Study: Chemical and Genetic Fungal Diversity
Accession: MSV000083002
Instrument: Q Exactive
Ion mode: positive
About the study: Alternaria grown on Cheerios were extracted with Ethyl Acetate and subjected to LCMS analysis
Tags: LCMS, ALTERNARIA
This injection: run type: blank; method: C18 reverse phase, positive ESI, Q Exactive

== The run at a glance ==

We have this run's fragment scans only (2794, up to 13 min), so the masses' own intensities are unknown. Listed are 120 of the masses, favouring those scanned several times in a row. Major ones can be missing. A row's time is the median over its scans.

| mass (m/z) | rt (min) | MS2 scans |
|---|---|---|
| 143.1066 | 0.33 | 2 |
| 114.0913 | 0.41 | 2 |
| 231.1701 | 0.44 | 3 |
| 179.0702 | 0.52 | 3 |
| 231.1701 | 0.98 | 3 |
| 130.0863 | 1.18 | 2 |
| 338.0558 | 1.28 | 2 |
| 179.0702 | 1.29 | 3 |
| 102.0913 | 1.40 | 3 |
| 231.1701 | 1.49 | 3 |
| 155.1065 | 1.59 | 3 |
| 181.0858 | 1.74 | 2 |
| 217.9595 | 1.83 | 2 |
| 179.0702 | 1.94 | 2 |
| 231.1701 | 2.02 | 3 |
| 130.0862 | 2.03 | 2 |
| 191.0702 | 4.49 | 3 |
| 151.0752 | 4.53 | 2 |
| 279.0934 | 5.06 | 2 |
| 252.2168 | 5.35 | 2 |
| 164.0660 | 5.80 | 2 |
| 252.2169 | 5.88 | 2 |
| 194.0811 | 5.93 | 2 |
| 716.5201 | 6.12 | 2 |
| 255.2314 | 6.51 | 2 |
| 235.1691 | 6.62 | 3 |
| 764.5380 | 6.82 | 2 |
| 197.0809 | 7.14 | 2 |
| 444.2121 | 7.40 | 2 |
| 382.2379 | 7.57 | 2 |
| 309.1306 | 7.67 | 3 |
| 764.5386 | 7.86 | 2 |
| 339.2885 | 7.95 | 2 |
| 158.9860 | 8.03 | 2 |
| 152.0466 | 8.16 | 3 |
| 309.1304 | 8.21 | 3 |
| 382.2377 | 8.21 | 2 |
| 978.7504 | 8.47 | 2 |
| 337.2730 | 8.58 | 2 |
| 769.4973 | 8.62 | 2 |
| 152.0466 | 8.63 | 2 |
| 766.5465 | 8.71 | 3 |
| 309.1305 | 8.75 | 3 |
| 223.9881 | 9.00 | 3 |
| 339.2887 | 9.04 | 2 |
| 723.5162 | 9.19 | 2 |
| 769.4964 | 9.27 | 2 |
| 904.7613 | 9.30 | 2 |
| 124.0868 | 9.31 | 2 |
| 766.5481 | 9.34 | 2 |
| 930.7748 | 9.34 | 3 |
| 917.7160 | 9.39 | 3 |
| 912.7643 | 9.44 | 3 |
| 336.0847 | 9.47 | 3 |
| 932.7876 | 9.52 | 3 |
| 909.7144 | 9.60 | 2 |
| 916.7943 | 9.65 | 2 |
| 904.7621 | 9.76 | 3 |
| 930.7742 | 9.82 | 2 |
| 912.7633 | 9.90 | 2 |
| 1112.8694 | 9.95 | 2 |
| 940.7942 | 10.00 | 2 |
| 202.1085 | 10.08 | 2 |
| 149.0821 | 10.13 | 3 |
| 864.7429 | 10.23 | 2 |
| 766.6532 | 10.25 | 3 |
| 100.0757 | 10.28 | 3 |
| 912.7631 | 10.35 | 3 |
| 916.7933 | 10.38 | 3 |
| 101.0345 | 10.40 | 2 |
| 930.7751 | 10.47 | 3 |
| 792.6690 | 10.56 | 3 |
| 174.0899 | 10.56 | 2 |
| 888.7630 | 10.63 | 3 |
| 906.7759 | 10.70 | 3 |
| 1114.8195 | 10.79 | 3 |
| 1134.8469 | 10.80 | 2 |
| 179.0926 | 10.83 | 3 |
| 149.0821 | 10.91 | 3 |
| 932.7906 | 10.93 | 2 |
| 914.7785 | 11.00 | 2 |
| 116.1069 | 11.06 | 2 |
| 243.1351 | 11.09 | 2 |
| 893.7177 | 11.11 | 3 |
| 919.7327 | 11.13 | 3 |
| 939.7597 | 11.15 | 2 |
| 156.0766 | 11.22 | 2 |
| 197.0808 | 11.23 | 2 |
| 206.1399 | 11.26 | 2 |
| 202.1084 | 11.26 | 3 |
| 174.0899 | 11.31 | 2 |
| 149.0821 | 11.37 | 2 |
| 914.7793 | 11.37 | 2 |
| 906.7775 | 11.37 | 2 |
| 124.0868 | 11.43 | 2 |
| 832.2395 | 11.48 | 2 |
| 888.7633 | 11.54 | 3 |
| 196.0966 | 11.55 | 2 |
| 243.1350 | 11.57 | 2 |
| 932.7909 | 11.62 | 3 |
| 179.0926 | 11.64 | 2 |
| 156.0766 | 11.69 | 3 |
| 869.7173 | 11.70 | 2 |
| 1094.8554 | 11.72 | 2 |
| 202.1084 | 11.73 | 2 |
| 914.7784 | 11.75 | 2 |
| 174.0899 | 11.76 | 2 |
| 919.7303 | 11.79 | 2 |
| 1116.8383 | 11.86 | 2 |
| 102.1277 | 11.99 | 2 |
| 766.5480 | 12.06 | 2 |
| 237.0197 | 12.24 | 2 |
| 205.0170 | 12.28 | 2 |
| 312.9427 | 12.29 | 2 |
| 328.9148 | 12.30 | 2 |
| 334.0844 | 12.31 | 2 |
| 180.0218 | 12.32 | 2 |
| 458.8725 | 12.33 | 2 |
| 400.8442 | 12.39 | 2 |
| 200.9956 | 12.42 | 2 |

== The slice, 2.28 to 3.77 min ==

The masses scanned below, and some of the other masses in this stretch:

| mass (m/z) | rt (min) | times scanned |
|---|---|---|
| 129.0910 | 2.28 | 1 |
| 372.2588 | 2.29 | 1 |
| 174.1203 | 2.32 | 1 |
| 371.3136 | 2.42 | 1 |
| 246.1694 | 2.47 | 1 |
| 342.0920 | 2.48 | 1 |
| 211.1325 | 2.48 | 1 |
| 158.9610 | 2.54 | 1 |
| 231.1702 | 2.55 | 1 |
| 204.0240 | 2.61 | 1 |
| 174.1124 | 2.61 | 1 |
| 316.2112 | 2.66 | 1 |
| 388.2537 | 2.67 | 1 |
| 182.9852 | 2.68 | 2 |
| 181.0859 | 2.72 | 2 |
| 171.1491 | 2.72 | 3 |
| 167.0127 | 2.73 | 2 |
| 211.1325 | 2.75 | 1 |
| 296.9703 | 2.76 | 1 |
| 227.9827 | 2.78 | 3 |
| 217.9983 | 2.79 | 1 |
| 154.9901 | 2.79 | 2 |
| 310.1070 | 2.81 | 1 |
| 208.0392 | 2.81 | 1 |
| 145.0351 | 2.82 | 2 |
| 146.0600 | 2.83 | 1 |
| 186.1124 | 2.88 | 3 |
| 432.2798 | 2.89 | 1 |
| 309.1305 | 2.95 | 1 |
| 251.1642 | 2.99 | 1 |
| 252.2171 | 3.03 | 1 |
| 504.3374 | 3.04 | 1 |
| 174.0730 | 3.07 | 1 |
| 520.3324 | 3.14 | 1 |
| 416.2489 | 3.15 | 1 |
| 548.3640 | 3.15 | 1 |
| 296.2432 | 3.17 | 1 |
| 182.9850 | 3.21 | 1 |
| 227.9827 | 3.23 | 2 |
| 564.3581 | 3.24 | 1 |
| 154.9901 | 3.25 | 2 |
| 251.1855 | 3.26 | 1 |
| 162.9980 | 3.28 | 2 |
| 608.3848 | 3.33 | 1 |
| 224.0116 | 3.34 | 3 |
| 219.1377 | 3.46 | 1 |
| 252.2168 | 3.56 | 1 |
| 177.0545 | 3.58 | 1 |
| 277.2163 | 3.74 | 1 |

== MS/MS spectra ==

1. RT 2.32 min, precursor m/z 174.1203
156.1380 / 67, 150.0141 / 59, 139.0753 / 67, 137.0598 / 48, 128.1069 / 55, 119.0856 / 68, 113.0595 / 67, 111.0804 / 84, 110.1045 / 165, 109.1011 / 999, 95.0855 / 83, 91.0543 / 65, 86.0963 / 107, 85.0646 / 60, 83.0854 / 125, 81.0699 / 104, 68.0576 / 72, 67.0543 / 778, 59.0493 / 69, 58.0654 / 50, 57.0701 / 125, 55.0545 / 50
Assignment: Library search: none. No confident formula.

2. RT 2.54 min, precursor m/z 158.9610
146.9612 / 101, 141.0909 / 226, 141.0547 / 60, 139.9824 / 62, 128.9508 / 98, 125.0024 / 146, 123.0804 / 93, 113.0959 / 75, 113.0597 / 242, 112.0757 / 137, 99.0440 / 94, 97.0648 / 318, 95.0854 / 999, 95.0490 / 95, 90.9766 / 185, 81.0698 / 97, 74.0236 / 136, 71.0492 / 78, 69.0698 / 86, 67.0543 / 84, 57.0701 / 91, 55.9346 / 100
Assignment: Reads as iron adduct ion (FeC3H5NO3+). A better scan would help confirm this.

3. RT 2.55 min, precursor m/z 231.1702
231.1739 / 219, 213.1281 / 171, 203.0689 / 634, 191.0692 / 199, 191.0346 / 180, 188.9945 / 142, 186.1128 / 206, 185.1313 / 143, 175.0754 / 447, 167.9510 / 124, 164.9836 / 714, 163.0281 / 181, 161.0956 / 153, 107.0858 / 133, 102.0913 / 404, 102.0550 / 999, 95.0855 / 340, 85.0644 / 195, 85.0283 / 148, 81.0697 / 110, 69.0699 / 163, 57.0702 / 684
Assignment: Ion C11H23N2O3+, likely [M+H]+ of C11H22N2O3; structure open. A better scan would help confirm this.
Annotated peaks:
  57.0702 = C4H9+ (loss of C7H14N2O3)
  69.0699 = C5H9+ (loss of C6H14N2O3)
  81.0697 = C6H9+ (loss of C5H14N2O3)
  85.0283 = C4H5O2+ (loss of C7H18N2O)
  85.0644 = C5H9O+ (loss of C6H14N2O2)
  95.0855 = C7H11+ (loss of C4H12N2O3)
  102.0550 = C4H8NO2+ (loss of C7H15NO)
  102.0913 = C5H12NO+ (loss of C6H11NO2)
  107.0858 = C8H11+
  186.1128 = C9H16NO3+ (loss of C2H7N)

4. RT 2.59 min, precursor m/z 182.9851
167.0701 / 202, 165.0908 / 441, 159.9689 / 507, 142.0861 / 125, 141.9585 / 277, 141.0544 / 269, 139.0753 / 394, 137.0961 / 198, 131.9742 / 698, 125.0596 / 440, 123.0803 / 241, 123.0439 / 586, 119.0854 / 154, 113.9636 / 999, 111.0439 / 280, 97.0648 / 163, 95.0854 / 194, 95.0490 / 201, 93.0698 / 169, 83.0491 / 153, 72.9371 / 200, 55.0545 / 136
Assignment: Reads as iron adduct ion (FeC5H7N2O2+). A better scan would help confirm this.

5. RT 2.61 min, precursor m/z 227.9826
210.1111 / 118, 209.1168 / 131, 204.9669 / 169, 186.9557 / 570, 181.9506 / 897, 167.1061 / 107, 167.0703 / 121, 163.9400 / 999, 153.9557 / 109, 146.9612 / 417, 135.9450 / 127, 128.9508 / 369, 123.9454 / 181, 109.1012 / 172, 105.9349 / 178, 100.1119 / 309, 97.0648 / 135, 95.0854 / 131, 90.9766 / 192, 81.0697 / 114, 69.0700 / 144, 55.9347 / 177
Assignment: Reads as iron adduct ion (FeC6H8N2O4+).

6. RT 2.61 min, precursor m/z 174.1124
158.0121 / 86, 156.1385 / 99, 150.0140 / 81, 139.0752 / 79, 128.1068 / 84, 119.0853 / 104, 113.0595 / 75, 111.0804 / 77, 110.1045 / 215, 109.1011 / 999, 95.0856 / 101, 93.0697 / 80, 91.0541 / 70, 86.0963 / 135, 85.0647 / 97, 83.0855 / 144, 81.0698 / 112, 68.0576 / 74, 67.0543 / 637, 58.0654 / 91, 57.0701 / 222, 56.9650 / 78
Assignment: Composition C8H16NO3+; not identified further.
Annotated peaks:
  57.0701 = C4H9+ (loss of C4H7NO3)
  58.0654 = C3H8N+ (loss of C5H8O3)
  67.0543 = C5H7+ (loss of C3H9NO3)
  81.0698 = C6H9+ (loss of C2H7NO3)
  83.0855 = C6H11+ (loss of C2H5NO3)
  85.0647 = C5H9O+ (loss of C3H7NO2)
  86.0963 = C5H12N+ (loss of C3H4O3)
  91.0541 = C7H7+
  93.0697 = C7H9+
  95.0856 = C7H11+ (loss of CH5NO3)
  111.0804 = C7H11O+ (loss of CH5NO2)
  113.0595 = C6H9O2+ (loss of C2H7NO)
  128.1068 = C7H14NO+ (loss of CH2O2)
  139.0752 = C8H11O2+ (loss of H2O + NH3)

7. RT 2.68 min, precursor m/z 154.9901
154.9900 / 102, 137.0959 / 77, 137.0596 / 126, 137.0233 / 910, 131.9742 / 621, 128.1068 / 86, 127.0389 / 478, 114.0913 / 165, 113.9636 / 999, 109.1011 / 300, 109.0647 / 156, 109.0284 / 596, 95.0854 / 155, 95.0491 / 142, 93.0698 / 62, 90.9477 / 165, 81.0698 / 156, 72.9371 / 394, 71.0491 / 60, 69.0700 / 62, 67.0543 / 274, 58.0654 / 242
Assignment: Reads as iron adduct ion (FeC4H7N2O+).

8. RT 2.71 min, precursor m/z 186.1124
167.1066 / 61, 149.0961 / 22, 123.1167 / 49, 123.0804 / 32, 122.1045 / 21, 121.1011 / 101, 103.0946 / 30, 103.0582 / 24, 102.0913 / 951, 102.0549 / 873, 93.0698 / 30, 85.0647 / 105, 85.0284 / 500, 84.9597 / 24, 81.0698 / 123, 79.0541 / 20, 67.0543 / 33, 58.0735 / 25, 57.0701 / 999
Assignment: Ion C9H16NO3+, likely [M+H]+ of C9H15NO3; structure open.
Annotated peaks:
  57.0701 = C4H9+ (loss of C5H7NO3)
  81.0698 = C6H9+ (loss of C3H7NO3)
  85.0284 = C4H5O2+ (loss of C5H11NO)
  85.0647 = C5H9O+ (loss of C4H7NO2)
  102.0549 = C4H8NO2+ (loss of C5H8O)
  102.0913 = C5H12NO+ (loss of C4H4O2)
Candidates for C9H15NO3 [M+H]+, with the chance of each:
  CC(=O)CC(=O)NC(=O)CC(C)C (in silico), p=7%
  2-methyl-N-(3-oxobutanoyl)butanamide, CCC(C)C(=O)NC(=O)CC(C)=O, p=6%
  N-(3-oxobutanoyl)pentanamide, CCCCC(=O)NC(=O)CC(C)=O, p=4%
  something else, p=83%

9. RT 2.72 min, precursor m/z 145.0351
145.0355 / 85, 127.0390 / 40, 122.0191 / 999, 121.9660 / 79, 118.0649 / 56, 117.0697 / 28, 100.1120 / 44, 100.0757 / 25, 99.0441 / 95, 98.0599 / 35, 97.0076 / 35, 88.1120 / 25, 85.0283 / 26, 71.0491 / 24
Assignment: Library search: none. No confident formula. Small ions: 99.0441 C5H7O2+.

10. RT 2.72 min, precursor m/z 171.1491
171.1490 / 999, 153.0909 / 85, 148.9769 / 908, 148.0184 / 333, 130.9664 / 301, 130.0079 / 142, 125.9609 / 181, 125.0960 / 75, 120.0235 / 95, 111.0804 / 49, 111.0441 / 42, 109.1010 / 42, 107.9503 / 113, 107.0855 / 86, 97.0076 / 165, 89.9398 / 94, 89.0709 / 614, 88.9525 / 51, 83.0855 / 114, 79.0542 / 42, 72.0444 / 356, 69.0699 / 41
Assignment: Best ion formula, uncertain: C9H19N2O+.

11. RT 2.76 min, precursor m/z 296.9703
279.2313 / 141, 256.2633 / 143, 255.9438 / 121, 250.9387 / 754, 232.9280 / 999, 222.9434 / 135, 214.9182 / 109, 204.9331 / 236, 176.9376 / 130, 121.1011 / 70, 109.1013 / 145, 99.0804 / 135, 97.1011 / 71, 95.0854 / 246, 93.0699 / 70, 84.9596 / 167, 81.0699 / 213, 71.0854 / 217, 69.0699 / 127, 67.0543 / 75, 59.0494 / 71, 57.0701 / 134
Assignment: Likely inorganic or metal-containing ion. A better scan would help confirm this.

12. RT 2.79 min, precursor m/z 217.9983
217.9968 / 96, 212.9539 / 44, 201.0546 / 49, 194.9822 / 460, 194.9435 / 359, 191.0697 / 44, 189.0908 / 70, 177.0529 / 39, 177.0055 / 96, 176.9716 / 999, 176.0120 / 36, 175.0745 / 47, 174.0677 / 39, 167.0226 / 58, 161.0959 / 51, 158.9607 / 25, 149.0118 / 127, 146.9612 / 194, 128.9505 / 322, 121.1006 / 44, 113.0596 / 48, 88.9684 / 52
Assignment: Likely inorganic or metal-containing ion.

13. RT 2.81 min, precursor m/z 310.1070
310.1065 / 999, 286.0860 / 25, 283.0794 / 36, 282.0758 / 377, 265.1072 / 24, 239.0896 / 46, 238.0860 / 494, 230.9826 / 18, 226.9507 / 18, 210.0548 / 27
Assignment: Best ion formula, uncertain: C18H16NO4+.
Annotated peaks:
  210.0548 = C13H8NO2+ (loss of C5H8O2)
  238.0860 = C15H12NO2+ (loss of C3H4O2)
  282.0758 = C16H12NO4+ (loss of C2H4)
  310.1065 = C18H16NO4+ precursor

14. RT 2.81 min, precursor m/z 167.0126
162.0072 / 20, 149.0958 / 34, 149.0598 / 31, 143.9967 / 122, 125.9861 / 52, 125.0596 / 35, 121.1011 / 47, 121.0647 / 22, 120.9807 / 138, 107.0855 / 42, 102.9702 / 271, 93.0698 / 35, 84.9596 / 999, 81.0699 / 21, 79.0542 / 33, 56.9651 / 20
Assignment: Likely inorganic or metal-containing ion.

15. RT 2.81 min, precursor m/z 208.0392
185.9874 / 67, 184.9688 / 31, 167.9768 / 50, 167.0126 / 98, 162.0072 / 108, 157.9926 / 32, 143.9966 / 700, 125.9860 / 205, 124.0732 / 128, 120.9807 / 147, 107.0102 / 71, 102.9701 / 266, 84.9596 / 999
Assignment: Reads as calcium adduct ion (CaC7H10N3O2+).

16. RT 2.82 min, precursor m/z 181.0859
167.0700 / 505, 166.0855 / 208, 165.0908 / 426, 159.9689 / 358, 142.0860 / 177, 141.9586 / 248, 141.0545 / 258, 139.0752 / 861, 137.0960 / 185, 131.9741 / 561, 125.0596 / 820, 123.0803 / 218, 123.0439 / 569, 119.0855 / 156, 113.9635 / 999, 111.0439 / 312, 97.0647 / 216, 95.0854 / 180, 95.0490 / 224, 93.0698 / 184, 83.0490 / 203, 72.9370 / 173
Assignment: Composition C10H13O3+; not identified further.
Annotated peaks:
  83.0490 = C5H7O+ (loss of C5H6O2)
  93.0698 = C7H9+ (loss of C3H4O3)
  95.0490 = C6H7O+ (loss of C4H6O2)
  95.0854 = C7H11+ (loss of C3H2O3)
  97.0647 = C6H9O+ (loss of C4H4O2)
  111.0439 = C6H7O2+ (loss of C4H6O)
  119.0855 = C9H11+ (loss of CH2O3)
  123.0439 = C7H7O2+ (loss of C3H6O)
  123.0803 = C8H11O+ (loss of C2H2O2)
  125.0596 = C7H9O2+ (loss of C3H4O)
  137.0960 = C9H13O+ (loss of CO2)
  139.0752 = C8H11O2+ (loss of C2H2O)
  141.0545 = C7H9O3+ (loss of C3H4)
  167.0700 = C9H11O3+ (loss of CH2)

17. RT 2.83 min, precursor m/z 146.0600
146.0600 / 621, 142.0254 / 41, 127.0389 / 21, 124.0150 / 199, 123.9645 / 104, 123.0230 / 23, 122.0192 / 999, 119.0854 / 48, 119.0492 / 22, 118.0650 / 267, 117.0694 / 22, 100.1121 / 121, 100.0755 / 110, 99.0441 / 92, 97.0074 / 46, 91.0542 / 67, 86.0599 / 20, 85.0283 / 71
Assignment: Best ion formula, uncertain: C9H8NO+. Some main peaks are unassigned, so the spectrum may be mixed.

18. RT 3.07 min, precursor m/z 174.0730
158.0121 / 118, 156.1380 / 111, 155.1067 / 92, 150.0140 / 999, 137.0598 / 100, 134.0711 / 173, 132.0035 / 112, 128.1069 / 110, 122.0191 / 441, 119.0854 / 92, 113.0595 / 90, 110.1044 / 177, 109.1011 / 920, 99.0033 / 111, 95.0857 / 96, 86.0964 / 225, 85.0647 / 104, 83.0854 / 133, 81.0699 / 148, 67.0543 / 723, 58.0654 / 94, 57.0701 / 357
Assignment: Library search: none. No confident formula. Small ions: 95.0857 C7H11+, 58.0654 C3H8N+.

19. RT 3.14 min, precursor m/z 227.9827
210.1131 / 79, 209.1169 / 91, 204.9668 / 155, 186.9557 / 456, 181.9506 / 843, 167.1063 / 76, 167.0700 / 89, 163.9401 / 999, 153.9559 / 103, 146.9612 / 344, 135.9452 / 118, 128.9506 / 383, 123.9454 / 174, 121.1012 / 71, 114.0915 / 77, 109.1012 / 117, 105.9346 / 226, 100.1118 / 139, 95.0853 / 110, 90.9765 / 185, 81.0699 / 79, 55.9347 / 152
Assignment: Likely inorganic or metal-containing ion.

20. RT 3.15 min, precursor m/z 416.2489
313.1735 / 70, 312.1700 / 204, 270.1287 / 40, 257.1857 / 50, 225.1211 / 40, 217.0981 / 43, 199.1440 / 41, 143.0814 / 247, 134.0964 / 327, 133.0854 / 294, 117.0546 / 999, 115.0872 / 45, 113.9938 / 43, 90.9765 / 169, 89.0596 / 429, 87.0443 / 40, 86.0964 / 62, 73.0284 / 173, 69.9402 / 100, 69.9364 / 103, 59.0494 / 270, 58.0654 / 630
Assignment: Best ion formula, uncertain: C17H38NO10+. Likely class: Carboxylic acids and derivatives. A better scan would help confirm this.
Annotated peaks:
  59.0494 = C3H7O+
  73.0284 = C3H5O2+
  89.0596 = C4H9O2+
  117.0546 = C5H9O3+
  133.0854 = C6H13O3+

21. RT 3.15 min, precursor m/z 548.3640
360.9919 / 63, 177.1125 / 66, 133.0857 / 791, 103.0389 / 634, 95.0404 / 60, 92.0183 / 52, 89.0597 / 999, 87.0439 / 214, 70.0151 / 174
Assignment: Ion C24H54NO12+, likely [M+NH4]+ of C24H50O12; structure open. Likely class: Organooxygen compounds.
Annotated peaks:
  87.0439 = C4H7O2+
  89.0597 = C4H9O2+
  103.0389 = C4H7O3+
  133.0857 = C6H13O3+
  177.1125 = C8H17O4+

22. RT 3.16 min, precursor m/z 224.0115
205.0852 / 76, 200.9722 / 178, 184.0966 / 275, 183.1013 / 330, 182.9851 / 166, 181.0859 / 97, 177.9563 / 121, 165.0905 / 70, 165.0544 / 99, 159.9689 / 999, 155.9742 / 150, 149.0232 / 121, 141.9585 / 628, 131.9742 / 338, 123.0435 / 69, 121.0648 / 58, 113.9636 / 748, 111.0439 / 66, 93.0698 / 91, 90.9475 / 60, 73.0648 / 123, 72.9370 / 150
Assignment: Reads as iron adduct ion (FeC7H10N3O2+).

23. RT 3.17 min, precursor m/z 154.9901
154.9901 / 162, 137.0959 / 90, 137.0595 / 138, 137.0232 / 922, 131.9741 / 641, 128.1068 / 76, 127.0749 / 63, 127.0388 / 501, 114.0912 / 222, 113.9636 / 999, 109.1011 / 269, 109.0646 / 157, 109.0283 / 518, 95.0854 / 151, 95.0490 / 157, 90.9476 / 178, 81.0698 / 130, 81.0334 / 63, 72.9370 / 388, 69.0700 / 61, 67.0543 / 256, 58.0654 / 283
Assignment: Reads as iron adduct ion (FeC4H7N2O+).

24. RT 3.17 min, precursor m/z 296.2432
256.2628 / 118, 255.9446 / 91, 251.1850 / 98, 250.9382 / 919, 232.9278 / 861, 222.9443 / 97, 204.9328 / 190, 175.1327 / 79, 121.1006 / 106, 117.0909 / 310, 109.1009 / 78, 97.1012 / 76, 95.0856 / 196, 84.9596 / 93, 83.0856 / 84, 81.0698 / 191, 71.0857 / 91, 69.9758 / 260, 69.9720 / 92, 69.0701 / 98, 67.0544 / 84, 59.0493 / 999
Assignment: Ion C14H34NO5+, likely [M+NH4]+ of C14H30O5; structure open. Some main peaks are unassigned, so the spectrum may be mixed.

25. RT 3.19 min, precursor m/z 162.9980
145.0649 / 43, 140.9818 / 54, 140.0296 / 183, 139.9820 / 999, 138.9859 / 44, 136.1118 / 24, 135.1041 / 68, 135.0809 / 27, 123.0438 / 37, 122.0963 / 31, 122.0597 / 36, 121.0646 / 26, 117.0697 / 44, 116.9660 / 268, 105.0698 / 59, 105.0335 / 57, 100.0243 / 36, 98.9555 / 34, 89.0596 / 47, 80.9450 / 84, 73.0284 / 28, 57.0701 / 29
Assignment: Likely inorganic or metal-containing ion. A better scan would help confirm this.

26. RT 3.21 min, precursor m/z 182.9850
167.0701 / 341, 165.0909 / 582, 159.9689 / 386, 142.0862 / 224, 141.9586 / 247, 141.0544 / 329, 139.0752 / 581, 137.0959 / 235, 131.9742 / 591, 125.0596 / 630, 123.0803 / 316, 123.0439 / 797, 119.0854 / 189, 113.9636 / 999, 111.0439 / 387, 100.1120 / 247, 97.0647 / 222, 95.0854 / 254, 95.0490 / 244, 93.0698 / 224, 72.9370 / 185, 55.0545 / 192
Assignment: Reads as iron adduct ion (FeC5H7N2O2+).

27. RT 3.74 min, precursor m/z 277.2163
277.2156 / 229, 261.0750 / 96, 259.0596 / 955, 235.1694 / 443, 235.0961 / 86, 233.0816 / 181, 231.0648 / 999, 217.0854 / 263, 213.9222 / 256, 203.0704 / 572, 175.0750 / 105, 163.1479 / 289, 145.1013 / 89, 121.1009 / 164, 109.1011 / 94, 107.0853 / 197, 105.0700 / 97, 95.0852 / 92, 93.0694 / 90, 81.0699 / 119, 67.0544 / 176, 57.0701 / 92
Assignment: Best ion formula, uncertain: C18H29O2+. Some main peaks are unassigned, so the spectrum may be mixed.

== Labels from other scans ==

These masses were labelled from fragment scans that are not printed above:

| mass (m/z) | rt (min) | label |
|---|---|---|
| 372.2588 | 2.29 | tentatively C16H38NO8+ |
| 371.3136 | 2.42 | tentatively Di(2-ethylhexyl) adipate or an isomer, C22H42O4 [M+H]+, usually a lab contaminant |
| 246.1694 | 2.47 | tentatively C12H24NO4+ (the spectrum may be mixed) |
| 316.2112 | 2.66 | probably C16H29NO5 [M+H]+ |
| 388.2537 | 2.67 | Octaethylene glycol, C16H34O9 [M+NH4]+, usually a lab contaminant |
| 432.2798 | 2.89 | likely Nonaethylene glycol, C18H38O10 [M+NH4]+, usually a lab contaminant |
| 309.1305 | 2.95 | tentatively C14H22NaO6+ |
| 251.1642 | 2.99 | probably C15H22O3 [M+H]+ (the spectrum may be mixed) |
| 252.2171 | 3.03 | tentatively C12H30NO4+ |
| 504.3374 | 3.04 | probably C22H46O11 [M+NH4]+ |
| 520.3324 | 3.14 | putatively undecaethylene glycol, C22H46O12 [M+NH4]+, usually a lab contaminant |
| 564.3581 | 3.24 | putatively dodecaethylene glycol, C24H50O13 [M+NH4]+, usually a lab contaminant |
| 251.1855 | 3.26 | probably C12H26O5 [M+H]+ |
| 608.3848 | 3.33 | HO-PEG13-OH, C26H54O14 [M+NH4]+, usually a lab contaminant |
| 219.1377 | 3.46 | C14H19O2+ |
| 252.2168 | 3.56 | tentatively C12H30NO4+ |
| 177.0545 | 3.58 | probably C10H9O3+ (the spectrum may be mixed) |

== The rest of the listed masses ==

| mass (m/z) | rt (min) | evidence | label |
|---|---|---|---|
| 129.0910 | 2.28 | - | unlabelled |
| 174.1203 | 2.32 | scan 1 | unlabelled |
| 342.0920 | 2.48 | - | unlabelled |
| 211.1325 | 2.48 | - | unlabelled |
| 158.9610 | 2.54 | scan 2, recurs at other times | probably an iron adduct ion (perhaps background, or a peak's tail) |
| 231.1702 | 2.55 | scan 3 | probably C11H22N2O3 [M+H]+ |
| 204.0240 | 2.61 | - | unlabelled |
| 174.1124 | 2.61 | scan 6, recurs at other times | C8H16NO3+ (perhaps background, or a peak's tail) |
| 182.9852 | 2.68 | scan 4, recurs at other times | probably an iron adduct ion (perhaps background, or a peak's tail) |
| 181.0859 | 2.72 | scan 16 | C10H13O3+ |
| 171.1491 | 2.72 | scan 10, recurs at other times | tentatively C9H19N2O+ (perhaps background, or a peak's tail) |
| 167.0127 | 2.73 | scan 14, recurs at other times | probably an inorganic or metal-containing ion (perhaps background, or a peak's tail) |
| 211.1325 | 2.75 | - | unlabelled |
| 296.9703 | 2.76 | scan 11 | probably an inorganic or metal-containing ion |
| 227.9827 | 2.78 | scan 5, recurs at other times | probably an iron adduct ion (perhaps background, or a peak's tail) |
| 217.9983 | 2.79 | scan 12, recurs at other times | probably an inorganic or metal-containing ion (perhaps background, or a peak's tail) |
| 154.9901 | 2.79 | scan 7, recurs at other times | probably an iron adduct ion (perhaps background, or a peak's tail) |
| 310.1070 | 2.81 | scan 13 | tentatively C18H16NO4+ |
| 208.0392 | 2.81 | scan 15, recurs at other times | probably a calcium adduct ion (perhaps background, or a peak's tail) |
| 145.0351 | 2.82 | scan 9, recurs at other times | unlabelled (perhaps background, or a peak's tail) |
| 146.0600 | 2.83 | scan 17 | tentatively C9H8NO+ (the spectrum may be mixed) |
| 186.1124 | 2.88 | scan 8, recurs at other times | probably C9H15NO3 [M+H]+ (perhaps background, or a peak's tail) |
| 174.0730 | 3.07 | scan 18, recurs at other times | unlabelled (perhaps background, or a peak's tail) |
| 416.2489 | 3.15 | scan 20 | tentatively C17H38NO10+ |
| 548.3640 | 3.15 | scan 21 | probably C24H50O12 [M+NH4]+ |
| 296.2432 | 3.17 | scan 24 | probably C14H30O5 [M+NH4]+ (the spectrum may be mixed) |
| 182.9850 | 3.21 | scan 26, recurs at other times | probably an iron adduct ion (perhaps background, or a peak's tail) |
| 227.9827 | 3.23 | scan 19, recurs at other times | probably an inorganic or metal-containing ion (perhaps background, or a peak's tail) |
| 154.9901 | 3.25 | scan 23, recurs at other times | probably an iron adduct ion (perhaps background, or a peak's tail) |
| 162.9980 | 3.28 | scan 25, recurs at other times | probably an inorganic or metal-containing ion (perhaps background, or a peak's tail) |
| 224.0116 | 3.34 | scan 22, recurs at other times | probably an iron adduct ion (perhaps background, or a peak's tail) |
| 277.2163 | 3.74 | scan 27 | tentatively C18H29O2+ (the spectrum may be mixed) |